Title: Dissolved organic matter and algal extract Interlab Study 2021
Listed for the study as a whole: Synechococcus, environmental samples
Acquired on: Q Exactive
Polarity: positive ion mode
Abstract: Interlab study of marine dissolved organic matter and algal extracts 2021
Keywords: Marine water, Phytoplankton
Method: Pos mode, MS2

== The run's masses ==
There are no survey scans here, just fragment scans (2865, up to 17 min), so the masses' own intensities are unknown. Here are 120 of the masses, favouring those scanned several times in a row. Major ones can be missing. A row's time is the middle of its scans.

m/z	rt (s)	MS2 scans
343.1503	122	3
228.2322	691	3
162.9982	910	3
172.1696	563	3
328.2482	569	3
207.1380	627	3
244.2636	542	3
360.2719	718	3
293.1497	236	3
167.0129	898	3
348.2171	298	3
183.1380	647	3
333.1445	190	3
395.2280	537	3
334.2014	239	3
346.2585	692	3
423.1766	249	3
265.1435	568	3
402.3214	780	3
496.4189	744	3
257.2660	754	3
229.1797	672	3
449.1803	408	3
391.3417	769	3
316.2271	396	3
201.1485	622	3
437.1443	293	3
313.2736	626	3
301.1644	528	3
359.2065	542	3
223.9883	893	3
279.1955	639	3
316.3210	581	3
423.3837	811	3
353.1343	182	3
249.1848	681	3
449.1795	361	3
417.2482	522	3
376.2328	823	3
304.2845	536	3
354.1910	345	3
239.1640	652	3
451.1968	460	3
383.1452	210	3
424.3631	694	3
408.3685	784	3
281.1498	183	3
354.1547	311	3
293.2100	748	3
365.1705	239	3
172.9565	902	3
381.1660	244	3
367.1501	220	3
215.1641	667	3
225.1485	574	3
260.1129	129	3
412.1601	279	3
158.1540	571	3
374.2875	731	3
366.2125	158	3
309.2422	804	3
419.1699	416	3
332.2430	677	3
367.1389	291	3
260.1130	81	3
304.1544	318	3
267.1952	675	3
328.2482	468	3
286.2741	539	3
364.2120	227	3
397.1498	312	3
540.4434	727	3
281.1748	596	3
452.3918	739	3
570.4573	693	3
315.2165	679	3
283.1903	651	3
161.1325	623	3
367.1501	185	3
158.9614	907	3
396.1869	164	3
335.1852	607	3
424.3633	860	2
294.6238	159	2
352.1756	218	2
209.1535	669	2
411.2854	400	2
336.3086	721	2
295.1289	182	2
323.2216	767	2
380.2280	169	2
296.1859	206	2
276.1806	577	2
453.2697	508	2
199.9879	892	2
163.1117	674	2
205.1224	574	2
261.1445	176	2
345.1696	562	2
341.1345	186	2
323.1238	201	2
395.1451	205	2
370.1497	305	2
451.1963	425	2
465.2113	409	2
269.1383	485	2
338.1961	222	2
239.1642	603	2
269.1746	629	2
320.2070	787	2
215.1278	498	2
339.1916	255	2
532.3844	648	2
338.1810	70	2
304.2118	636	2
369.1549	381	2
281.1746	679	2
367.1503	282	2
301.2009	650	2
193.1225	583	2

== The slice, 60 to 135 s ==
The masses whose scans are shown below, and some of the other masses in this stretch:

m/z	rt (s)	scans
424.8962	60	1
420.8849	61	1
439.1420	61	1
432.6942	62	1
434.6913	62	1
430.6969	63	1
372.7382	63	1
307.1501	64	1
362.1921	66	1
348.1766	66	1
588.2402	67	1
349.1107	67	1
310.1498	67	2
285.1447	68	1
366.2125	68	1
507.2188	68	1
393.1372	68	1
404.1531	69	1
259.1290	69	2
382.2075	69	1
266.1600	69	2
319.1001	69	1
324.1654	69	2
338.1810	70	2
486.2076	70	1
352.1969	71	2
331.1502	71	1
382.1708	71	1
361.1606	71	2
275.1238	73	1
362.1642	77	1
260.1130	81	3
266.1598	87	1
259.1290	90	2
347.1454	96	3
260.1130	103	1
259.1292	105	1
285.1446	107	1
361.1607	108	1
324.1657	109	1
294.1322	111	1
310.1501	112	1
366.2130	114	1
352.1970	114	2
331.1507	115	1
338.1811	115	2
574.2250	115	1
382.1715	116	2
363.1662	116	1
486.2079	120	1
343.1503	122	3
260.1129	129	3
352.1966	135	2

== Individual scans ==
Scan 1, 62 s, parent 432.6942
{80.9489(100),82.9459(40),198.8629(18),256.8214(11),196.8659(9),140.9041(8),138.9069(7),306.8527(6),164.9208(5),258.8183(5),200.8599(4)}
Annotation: Reads as inorganic or metal-containing ion. Estimated probability 0.80.

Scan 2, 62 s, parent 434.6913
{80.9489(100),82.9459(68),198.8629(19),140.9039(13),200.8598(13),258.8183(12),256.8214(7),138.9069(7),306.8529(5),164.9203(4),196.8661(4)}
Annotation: Reads as inorganic or metal-containing ion. Estimated probability 0.80.

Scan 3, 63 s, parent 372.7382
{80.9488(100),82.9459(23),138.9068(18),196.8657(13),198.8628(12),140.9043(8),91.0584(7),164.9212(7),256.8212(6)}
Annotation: Reads as inorganic or metal-containing ion. Estimated probability 0.80.

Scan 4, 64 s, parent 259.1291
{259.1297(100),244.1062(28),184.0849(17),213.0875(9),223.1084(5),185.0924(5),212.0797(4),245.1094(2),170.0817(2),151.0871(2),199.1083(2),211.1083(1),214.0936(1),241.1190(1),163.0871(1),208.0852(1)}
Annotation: C11H19N2O5+; most likely C11H18N2O5 as [M+H]+. No structure assigned. Estimated probability 1.00.
Fragment ions:
  259.1297: precursor
  244.1062: C10H16N2O5+•
  241.1190: C11H17N2O4+ (H2O lost)
  223.1084: C11H15N2O3+ (2 H2O lost)
  213.0875: C9H13N2O4+ (C2H6O lost)
  212.0797: C9H12N2O4+•
  211.1083: C10H15N2O3+ (CH4O2 lost)
  199.1083: C9H15N2O3+ (C2H4O2 lost)
  185.0924: C8H13N2O3+ (C3H6O2 lost)
  184.0849: C8H12N2O3+•
  170.0817: C8H12NO3+ (C3H7NO2 lost)
  151.0871: C8H11N2O+ (C3H8O4 lost)
Structure candidates for C11H18N2O5 [M+H]+, most likely first:
  aplysiapalythine C, CN=C1CC(O)(CO)CC(NCC(=O)O)=C1OC (29%)
  COC1=C(NC=C(O)CO)CC(O)(CO)CC1=N (in silico) (6%)
  not listed (65%)

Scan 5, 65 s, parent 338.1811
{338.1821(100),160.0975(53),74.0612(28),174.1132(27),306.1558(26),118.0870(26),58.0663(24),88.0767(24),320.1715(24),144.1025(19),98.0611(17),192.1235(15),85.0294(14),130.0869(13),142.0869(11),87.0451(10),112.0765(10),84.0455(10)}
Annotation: C14H28NO8+; most likely C14H27NO8 as [M+H]+. No structure assigned. Estimated probability 0.93. Class: Organooxygen compounds.
Fragment ions:
  338.1821: precursor
  320.1715: C14H26NO7+ (H2O lost)
  306.1558: C13H24NO7+ (CH4O lost)
  192.1235: C8H18NO4+ (C6H10O4 lost)
  174.1132: C8H16NO3+ (C6H12O5 lost)
  160.0975: C7H14NO3+ (C7H14O5 lost)
  144.1025: C7H14NO2+ (C7H14O6 lost)
  142.0869: C7H12NO2+ (C7H16O6 lost)
  130.0869: C6H12NO2+
  118.0870: C5H12NO2+
  112.0765: C6H10NO+
  98.0611: C5H8NO+
  88.0767: C4H10NO+
  87.0451: C4H7O2+
  85.0294: C4H5O2+
  84.0455: C4H6NO+
  74.0612: C3H8NO+
  58.0663: C3H8N+

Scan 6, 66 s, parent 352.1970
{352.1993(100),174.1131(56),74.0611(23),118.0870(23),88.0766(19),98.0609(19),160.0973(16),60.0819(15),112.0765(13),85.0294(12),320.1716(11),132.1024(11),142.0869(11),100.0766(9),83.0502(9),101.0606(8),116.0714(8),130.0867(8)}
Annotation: C15H30NO8+; most likely C15H29NO8 as [M+H]+. No structure assigned. Estimated probability 0.97. Class: Organooxygen compounds.
Fragment ions:
  352.1993: precursor
  320.1716: C14H26NO7+ (CH4O lost)
  174.1131: C8H16NO3+ (C7H14O5 lost)
  160.0973: C7H14NO3+ (C8H16O5 lost)
  142.0869: C7H12NO2+
  132.1024: C6H14NO2+
  130.0867: C6H12NO2+
  118.0870: C5H12NO2+
  116.0714: C5H10NO2+
  112.0765: C6H10NO+
  101.0606: C5H9O2+
  100.0766: C5H10NO+
  98.0609: C5H8NO+
  88.0766: C4H10NO+
  85.0294: C4H5O2+
  83.0502: C5H7O+
  74.0611: C3H8NO+
  60.0819: C3H10N+

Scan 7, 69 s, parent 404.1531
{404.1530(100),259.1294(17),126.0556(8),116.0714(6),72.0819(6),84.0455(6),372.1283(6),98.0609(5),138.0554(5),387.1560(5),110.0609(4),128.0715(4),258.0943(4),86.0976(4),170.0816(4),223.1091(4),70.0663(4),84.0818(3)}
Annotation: Ion formula probably C15H27NNaO10+. This ion alone may not settle the call. Estimated probability 0.69.
Fragment ions:
  404.1530: precursor
  372.1283: C14H23NNaO9+ (CH4O lost)
  170.0816: C8H12NO3+
  138.0554: C7H8NO2+
  128.0715: C6H10NO2+
  126.0556: C6H8NO2+
  116.0714: C5H10NO2+
  110.0609: C6H8NO+
  98.0609: C5H8NO+
  86.0976: C5H12N+
  84.0818: C5H10N+
  84.0455: C4H6NO+
  72.0819: C4H10N+
  70.0663: C4H8N+

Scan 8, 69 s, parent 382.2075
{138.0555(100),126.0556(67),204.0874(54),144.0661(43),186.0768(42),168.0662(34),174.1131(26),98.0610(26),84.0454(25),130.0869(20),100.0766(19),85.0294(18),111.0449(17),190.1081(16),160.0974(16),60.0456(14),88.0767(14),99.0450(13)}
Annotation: C16H32NO9+; most likely C16H31NO9 as [M+H]+. No structure assigned. Estimated probability 0.87.
Fragment ions:
  204.0874: C8H14NO5+ (C8H18O4 lost)
  190.1081: C8H16NO4+ (C8H16O5 lost)
  186.0768: C8H12NO4+
  174.1131: C8H16NO3+
  168.0662: C8H10NO3+
  160.0974: C7H14NO3+
  144.0661: C6H10NO3+
  138.0555: C7H8NO2+
  130.0869: C6H12NO2+
  126.0556: C6H8NO2+
  111.0449: C6H7O2+
  100.0766: C5H10NO+
  99.0450: C5H7O2+
  98.0610: C5H8NO+
  88.0767: C4H10NO+
  85.0294: C4H5O2+
  84.0454: C4H6NO+
  60.0456: C2H6NO+

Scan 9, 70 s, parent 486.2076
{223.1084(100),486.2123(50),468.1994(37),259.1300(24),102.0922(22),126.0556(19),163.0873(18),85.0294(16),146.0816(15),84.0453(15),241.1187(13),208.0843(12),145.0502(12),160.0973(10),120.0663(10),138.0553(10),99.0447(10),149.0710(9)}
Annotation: Mass differences fit H2O to 468.1994. By mass alone: 163.0873 C9H11N2O+, 145.0502 C6H9O4+, 126.0556 C6H8NO2+, 120.0663 C4H10NO3+, 102.0922 C5H12NO+, 99.0447 C5H7O2+, 85.0294 C4H5O2+, 84.0453 C4H6NO+.

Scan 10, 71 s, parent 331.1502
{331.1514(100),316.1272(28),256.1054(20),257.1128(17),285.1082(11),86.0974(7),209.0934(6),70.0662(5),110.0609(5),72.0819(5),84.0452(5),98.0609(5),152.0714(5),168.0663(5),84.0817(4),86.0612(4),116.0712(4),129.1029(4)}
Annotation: C14H23N2O7+; most likely C14H22N2O7 as [M+H]+. No structure assigned. Estimated probability 0.95.
Fragment ions:
  331.1514: precursor
  209.0934: C10H13N2O3+ (C4H10O4 lost)
  168.0663: C8H10NO3+ (C6H13NO4 lost)
  152.0714: C8H10NO2+ (C6H13NO5 lost)
  129.1029: C6H13N2O+
  116.0712: C5H10NO2+
  110.0609: C6H8NO+
  98.0609: C5H8NO+
  86.0974: C5H12N+
  86.0612: C4H8NO+
  84.0817: C5H10N+
  84.0452: C4H6NO+
  72.0819: C4H10N+
  70.0662: C4H8N+

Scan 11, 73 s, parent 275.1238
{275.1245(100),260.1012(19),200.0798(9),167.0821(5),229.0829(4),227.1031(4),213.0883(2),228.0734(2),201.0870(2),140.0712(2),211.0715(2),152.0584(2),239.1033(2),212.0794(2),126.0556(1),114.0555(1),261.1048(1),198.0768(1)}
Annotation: C11H19N2O6+; most likely C11H18N2O6 as [M+H]+. No structure assigned. Estimated probability 0.97.
Fragment ions:
  275.1245: precursor
  260.1012: C10H16N2O6+•
  239.1033: C11H15N2O4+ (2 H2O lost)
  229.0829: C9H13N2O5+ (C2H6O lost)
  213.0883: C9H13N2O4+ (C2H6O2 lost)
  200.0798: C8H12N2O4+•
  198.0768: C9H12NO4+ (C2H7NO2 lost)
  167.0821: C8H11N2O2+ (C3H8O4 lost)
  140.0712: C7H10NO2+ (C4H9NO4 lost)
  126.0556: C6H8NO2+ (C5H11NO4 lost)
  114.0555: C5H8NO2+ (C6H11NO4 lost)

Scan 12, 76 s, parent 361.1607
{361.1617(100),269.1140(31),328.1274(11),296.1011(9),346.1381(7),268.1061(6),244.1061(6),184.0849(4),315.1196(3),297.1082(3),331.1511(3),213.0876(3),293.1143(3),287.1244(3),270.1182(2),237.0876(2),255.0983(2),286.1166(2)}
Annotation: C15H25N2O8+; most likely C15H24N2O8 as [M+H]+. No structure assigned. Estimated probability 0.97. Class: Carboxylic acids and derivatives.
Fragment ions:
  361.1617: precursor
  331.1511: C14H23N2O7+ (CH2O lost)
  293.1143: C14H17N2O5+
  269.1140: C12H17N2O5+ (C3H8O3 lost)
  268.1061: C12H16N2O5+•
  255.0983: C11H15N2O5+ (C4H10O3 lost)
  244.1061: C10H16N2O5+•
  213.0876: C9H13N2O4+ (C6H12O4 lost)
  184.0849: C8H12N2O3+•

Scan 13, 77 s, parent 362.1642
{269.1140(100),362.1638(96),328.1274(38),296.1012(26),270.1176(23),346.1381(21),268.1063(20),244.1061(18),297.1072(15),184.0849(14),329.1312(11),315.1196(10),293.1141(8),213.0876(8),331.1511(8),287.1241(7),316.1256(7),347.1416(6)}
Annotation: C15H25N2O8+; most likely C15H24N2O8 as [M+H]+. No structure assigned. The selected precursor is its M+1 isotope peak. Estimated probability 0.87.

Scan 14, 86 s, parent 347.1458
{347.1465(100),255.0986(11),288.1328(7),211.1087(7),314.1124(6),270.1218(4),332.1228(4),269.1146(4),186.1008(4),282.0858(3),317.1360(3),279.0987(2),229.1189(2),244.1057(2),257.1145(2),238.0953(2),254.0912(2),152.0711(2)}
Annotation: C14H23N2O8+; most likely C14H22N2O8 as [M+H]+. No structure assigned. Estimated probability 0.97. Class: Carboxylic acids and derivatives.
Fragment ions:
  347.1465: precursor
  332.1228: C13H20N2O8+•
  317.1360: C13H21N2O7+ (CH2O lost)
  314.1124: C13H18N2O7+•
  288.1328: C12H20N2O6+•
  282.0858: C12H14N2O6+•
  279.0987: C13H15N2O5+
  270.1218: C12H18N2O5+•
  269.1146: C12H17N2O5+ (C2H6O3 lost)
  257.1145: C11H17N2O5+ (C3H6O3 lost)
  255.0986: C11H15N2O5+ (C3H8O3 lost)
  254.0912: C11H14N2O5+•
  229.1189: C10H17N2O4+ (C4H6O4 lost)
  211.1087: C10H15N2O3+ (C4H8O5 lost)
  152.0711: C8H10NO2+ (C6H13NO6 lost)

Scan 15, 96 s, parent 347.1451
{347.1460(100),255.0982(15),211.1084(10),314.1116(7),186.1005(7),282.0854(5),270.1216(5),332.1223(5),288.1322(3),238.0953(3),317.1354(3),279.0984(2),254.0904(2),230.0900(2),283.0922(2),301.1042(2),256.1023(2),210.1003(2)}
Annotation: C14H23N2O8+; most likely C14H22N2O8 as [M+H]+. No structure assigned. Estimated probability 0.97. Class: Carboxylic acids and derivatives.
Fragment ions:
  347.1460: precursor
  317.1354: C13H21N2O7+ (CH2O lost)
  301.1042: C12H17N2O7+ (C2H6O lost)
  279.0984: C13H15N2O5+
  255.0982: C11H15N2O5+ (C3H8O3 lost)
  211.1084: C10H15N2O3+ (C4H8O5 lost)

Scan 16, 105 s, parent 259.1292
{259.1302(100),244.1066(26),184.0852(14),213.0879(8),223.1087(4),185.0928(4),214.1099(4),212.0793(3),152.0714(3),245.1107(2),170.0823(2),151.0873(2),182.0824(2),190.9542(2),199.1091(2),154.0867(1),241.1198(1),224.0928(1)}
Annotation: C11H19N2O5+; most likely C11H18N2O5 as [M+H]+. No structure assigned. Estimated probability 0.97.
Fragment ions:
  259.1302: precursor
  244.1066: C10H16N2O5+•
  241.1198: C11H17N2O4+ (H2O lost)
  224.0928: C11H14NO4+ (H2O + NH3 lost)
  223.1087: C11H15N2O3+ (2 H2O lost)
  213.0879: C9H13N2O4+ (C2H6O lost)
  199.1091: C9H15N2O3+ (C2H4O2 lost)
  185.0928: C8H13N2O3+ (C3H6O2 lost)
  184.0852: C8H12N2O3+•
  182.0824: C9H12NO3+ (C2H7NO2 lost)
  170.0823: C8H12NO3+ (C3H7NO2 lost)
  154.0867: C8H12NO2+ (C3H7NO3 lost)
  152.0714: C8H10NO2+ (C3H9NO3 lost)
  151.0873: C8H11N2O+ (C3H8O4 lost)
Structure candidates for C11H18N2O5 [M+H]+, most likely first:
  aplysiapalythine C, CN=C1CC(O)(CO)CC(NCC(=O)O)=C1OC (29%)
  COC1=C(NC=C(O)CO)CC(O)(CO)CC1=N (in silico) (6%)
  not listed (65%)

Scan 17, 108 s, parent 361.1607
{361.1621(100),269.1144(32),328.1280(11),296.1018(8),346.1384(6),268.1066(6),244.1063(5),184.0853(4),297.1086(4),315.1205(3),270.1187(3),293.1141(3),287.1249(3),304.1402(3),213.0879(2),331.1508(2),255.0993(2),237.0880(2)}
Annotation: C15H25N2O8+; most likely C15H24N2O8 as [M+H]+. No structure assigned. Estimated probability 0.96. Class: Carboxylic acids and derivatives.
Fragment ions:
  361.1621: precursor
  346.1384: C14H22N2O8+•
  328.1280: C14H20N2O7+•
  315.1205: C13H19N2O7+ (C2H6O lost)
  304.1402: C13H22NO7+ (C2H3NO lost)
  296.1018: C13H16N2O6+•
  293.1141: C14H17N2O5+
  287.1249: C12H19N2O6+ (C3H6O2 lost)
  269.1144: C12H17N2O5+ (C3H8O3 lost)
  268.1066: C12H16N2O5+•
  255.0993: C11H15N2O5+ (C4H10O3 lost)
  244.1063: C10H16N2O5+•
  213.0879: C9H13N2O4+ (C6H12O4 lost)
  184.0853: C8H12N2O3+•

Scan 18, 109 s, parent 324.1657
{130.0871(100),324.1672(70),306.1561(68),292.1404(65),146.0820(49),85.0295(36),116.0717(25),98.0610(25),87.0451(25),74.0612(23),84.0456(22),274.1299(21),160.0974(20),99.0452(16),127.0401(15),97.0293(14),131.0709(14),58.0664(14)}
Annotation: C13H26NO8+; most likely C13H25NO8 as [M+H]+. No structure assigned. Estimated probability 0.94. Class: Organooxygen compounds.
Fragment ions:
  324.1672: precursor
  306.1561: C13H24NO7+ (H2O lost)
  292.1404: C12H22NO7+ (CH4O lost)
  274.1299: C12H20NO6+
  160.0974: C7H14NO3+ (C6H12O5 lost)
  146.0820: C6H12NO3+ (C7H14O5 lost)
  131.0709: C6H11O3+ (C7H15NO5 lost)
  130.0871: C6H12NO2+ (C7H14O6 lost)
  127.0401: C6H7O3+
  116.0717: C5H10NO2+
  99.0452: C5H7O2+
  98.0610: C5H8NO+
  97.0293: C5H5O2+
  87.0451: C4H7O2+
  85.0295: C4H5O2+
  84.0456: C4H6NO+
  74.0612: C3H8NO+
  58.0664: C3H8N+

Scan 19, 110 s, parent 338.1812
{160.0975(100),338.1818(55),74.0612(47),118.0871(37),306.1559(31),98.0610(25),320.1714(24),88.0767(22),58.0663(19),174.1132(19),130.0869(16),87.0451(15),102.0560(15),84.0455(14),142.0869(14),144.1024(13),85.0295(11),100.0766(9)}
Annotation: C14H28NO8+; most likely C14H27NO8 as [M+H]+. No structure assigned. Estimated probability 0.95.
Fragment ions:
  338.1818: precursor
  306.1559: C13H24NO7+ (CH4O lost)
  174.1132: C8H16NO3+ (C6H12O5 lost)
  160.0975: C7H14NO3+ (C7H14O5 lost)
  144.1024: C7H14NO2+ (C7H14O6 lost)
  142.0869: C7H12NO2+ (C7H16O6 lost)
  130.0869: C6H12NO2+
  118.0871: C5H12NO2+
  102.0560: C4H8NO2+
  100.0766: C5H10NO+
  98.0610: C5H8NO+
  88.0767: C4H10NO+
  87.0451: C4H7O2+
  85.0295: C4H5O2+
  84.0455: C4H6NO+
  74.0612: C3H8NO+
  58.0663: C3H8N+

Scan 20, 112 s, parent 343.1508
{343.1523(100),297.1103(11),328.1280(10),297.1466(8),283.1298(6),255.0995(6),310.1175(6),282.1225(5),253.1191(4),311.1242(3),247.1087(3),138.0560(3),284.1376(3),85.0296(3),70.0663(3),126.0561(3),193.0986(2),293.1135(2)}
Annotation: C15H23N2O7+; most likely C15H22N2O7 as [M+H]+. No structure assigned. Estimated probability 0.94. Class: Carboxylic acids and derivatives.
Fragment ions:
  343.1523: precursor
  328.1280: C14H20N2O7+•
  310.1175: C14H18N2O6+•
  297.1466: C14H21N2O5+ (CH2O2 lost)
  297.1103: C13H17N2O6+ (C2H6O lost)
  284.1376: C13H20N2O5+•
  283.1298: C13H19N2O5+ (C2H4O2 lost)
  282.1225: C13H18N2O5+•
  255.0995: C11H15N2O5+ (C4H8O2 lost)
  253.1191: C12H17N2O4+ (C3H6O3 lost)
  247.1087: C13H15N2O3+
  193.0986: C10H13N2O2+ (C5H10O5 lost)
  138.0560: C7H8NO2+
  126.0561: C6H8NO2+
  85.0296: C4H5O2+
  70.0663: C4H8N+

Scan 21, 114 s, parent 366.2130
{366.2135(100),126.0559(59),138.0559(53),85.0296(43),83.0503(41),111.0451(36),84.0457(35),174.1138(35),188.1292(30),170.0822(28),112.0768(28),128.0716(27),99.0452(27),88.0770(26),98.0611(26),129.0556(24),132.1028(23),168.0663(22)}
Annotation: The ion is C16H32NO8+. Estimated probability 0.97.
Fragment ions:
  366.2135: precursor
  188.1292: C9H18NO3+ (C7H14O5 lost)
  174.1138: C8H16NO3+ (C8H16O5 lost)
  170.0822: C8H12NO3+
  168.0663: C8H10NO3+
  138.0559: C7H8NO2+
  132.1028: C6H14NO2+
  129.0556: C6H9O3+
  128.0716: C6H10NO2+
  126.0559: C6H8NO2+
  112.0768: C6H10NO+
  111.0451: C6H7O2+
  99.0452: C5H7O2+
  98.0611: C5H8NO+
  88.0770: C4H10NO+
  85.0296: C4H5O2+
  84.0457: C4H6NO+
  83.0503: C5H7O+

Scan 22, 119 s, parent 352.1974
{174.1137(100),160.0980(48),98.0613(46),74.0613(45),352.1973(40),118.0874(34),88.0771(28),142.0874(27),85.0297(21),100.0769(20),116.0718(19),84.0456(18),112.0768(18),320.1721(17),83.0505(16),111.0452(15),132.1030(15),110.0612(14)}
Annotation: C15H30NO8+; most likely C15H29NO8 as [M+H]+. No structure assigned. Estimated probability 0.95. Class: Organooxygen compounds.
Fragment ions:
  352.1973: precursor
  320.1721: C14H26NO7+ (CH4O lost)
  174.1137: C8H16NO3+ (C7H14O5 lost)
  160.0980: C7H14NO3+ (C8H16O5 lost)
  142.0874: C7H12NO2+
  132.1030: C6H14NO2+
  118.0874: C5H12NO2+
  116.0718: C5H10NO2+
  112.0768: C6H10NO+
  111.0452: C6H7O2+
  110.0612: C6H8NO+
  100.0769: C5H10NO+
  98.0613: C5H8NO+
  88.0771: C4H10NO+
  85.0297: C4H5O2+
  84.0456: C4H6NO+
  83.0505: C5H7O+
  74.0613: C3H8NO+

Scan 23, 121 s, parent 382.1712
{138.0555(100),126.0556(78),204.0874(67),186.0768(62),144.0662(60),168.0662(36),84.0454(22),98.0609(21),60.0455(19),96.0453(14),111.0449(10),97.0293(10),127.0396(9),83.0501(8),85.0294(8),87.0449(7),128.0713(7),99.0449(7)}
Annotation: C15H28NO10+; most likely C15H27NO10 as [M+H]+. No structure assigned. Estimated probability 0.97. Class: Organooxygen compounds.
Fragment ions:
  204.0874: C8H14NO5+ (C7H14O5 lost)
  186.0768: C8H12NO4+ (C7H16O6 lost)
  168.0662: C8H10NO3+
  144.0662: C6H10NO3+
  138.0555: C7H8NO2+
  128.0713: C6H10NO2+
  127.0396: C6H7O3+
  126.0556: C6H8NO2+
  111.0449: C6H7O2+
  99.0449: C5H7O2+
  98.0609: C5H8NO+
  97.0293: C5H5O2+
  96.0453: C5H6NO+
  87.0449: C4H7O2+
  85.0294: C4H5O2+
  84.0454: C4H6NO+
  83.0501: C5H7O+
  60.0455: C2H6NO+

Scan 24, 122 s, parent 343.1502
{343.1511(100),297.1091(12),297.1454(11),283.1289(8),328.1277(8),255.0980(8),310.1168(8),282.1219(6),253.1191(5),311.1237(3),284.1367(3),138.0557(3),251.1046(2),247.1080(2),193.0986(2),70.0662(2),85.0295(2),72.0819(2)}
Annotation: C15H23N2O7+; most likely C15H22N2O7 as [M+H]+. No structure assigned. Estimated probability 0.98. Class: Carboxylic acids and derivatives.
Fragment ions:
  343.1511: precursor
  328.1277: C14H20N2O7+•
  297.1454: C14H21N2O5+ (CH2O2 lost)
  297.1091: C13H17N2O6+ (C2H6O lost)
  282.1219: C13H18N2O5+•
  253.1191: C12H17N2O4+ (C3H6O3 lost)
  251.1046: C12H15N2O4+ (C3H8O3 lost)
  193.0986: C10H13N2O2+ (C5H10O5 lost)
  138.0557: C7H8NO2+
  85.0295: C4H5O2+
  72.0819: C4H10N+
  70.0662: C4H8N+

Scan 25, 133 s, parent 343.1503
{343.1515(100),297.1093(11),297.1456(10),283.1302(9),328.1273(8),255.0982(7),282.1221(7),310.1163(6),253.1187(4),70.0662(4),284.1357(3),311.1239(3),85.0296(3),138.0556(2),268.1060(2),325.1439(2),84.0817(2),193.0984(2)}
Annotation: C15H23N2O7+; most likely C15H22N2O7 as [M+H]+. No structure assigned. Estimated probability 0.95. Class: Carboxylic acids and derivatives.
Fragment ions:
  343.1515: precursor
  297.1456: C14H21N2O5+ (CH2O2 lost)
  297.1093: C13H17N2O6+ (C2H6O lost)
  283.1302: C13H19N2O5+ (C2H4O2 lost)
  282.1221: C13H18N2O5+•
  255.0982: C11H15N2O5+ (C4H8O2 lost)
  193.0984: C10H13N2O2+ (C5H10O5 lost)
  138.0556: C7H8NO2+
  85.0296: C4H5O2+
  84.0817: C5H10N+
  70.0662: C4H8N+

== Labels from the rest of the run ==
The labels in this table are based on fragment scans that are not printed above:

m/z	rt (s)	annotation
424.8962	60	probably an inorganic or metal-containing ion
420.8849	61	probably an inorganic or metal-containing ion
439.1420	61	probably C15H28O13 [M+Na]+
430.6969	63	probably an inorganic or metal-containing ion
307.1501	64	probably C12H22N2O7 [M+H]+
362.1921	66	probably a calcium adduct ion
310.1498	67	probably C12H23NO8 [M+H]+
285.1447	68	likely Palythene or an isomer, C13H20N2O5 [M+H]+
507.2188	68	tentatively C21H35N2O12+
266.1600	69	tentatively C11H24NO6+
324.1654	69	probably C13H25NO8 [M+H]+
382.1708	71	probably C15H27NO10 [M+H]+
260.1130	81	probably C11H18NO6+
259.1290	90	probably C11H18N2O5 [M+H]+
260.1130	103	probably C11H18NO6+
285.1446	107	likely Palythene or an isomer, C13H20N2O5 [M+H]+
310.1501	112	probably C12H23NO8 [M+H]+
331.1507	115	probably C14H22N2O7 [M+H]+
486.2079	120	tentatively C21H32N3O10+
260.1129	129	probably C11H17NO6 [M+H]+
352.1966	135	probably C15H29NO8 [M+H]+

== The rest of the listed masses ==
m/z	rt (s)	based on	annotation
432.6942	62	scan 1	probably an inorganic or metal-containing ion
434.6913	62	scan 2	probably an inorganic or metal-containing ion
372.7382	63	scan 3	probably an inorganic or metal-containing ion
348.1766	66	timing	probably [M+NH4]+ of the molecule that gives 331.1502 (C14H22N2O7)
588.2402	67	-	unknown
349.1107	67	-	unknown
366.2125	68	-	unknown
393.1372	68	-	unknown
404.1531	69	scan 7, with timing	probably [M+Na]+ of the molecule that gives 382.1708 (C15H27NO10)
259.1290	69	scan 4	probably C11H18N2O5 [M+H]+
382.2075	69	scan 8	probably C16H31NO9 [M+H]+
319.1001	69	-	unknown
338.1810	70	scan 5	probably C14H27NO8 [M+H]+
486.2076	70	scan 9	unknown
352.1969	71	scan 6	probably C15H29NO8 [M+H]+
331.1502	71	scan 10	probably C14H22N2O7 [M+H]+
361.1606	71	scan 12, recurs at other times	probably C15H24N2O8 [M+H]+ (perhaps background, or a peak's tail)
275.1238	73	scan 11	probably C11H18N2O6 [M+H]+
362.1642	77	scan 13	perhaps an isotope peak of C15H25N2O8+
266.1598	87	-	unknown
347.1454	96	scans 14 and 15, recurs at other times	probably C14H22N2O8 [M+H]+ (perhaps background, or a peak's tail)
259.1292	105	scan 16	probably C11H18N2O5 [M+H]+
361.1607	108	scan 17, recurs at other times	probably C15H24N2O8 [M+H]+ (perhaps background, or a peak's tail)
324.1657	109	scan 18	probably C13H25NO8 [M+H]+
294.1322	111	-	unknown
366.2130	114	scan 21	C16H32NO8+
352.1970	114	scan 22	probably C15H29NO8 [M+H]+
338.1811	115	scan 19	probably C14H27NO8 [M+H]+
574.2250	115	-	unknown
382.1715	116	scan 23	probably C15H27NO10 [M+H]+
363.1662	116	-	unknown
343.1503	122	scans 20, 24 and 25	probably C15H22N2O7 [M+H]+

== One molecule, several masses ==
- At 71 s, 2 masses probably come from one molecule, C14H22N2O7: 331.1502 [M+H]+ and 348.1766 [M+NH4]+.
- At 71 s, 2 masses probably come from one molecule, C15H27NO10: 382.1708 [M+H]+ and 404.1531 [M+Na]+.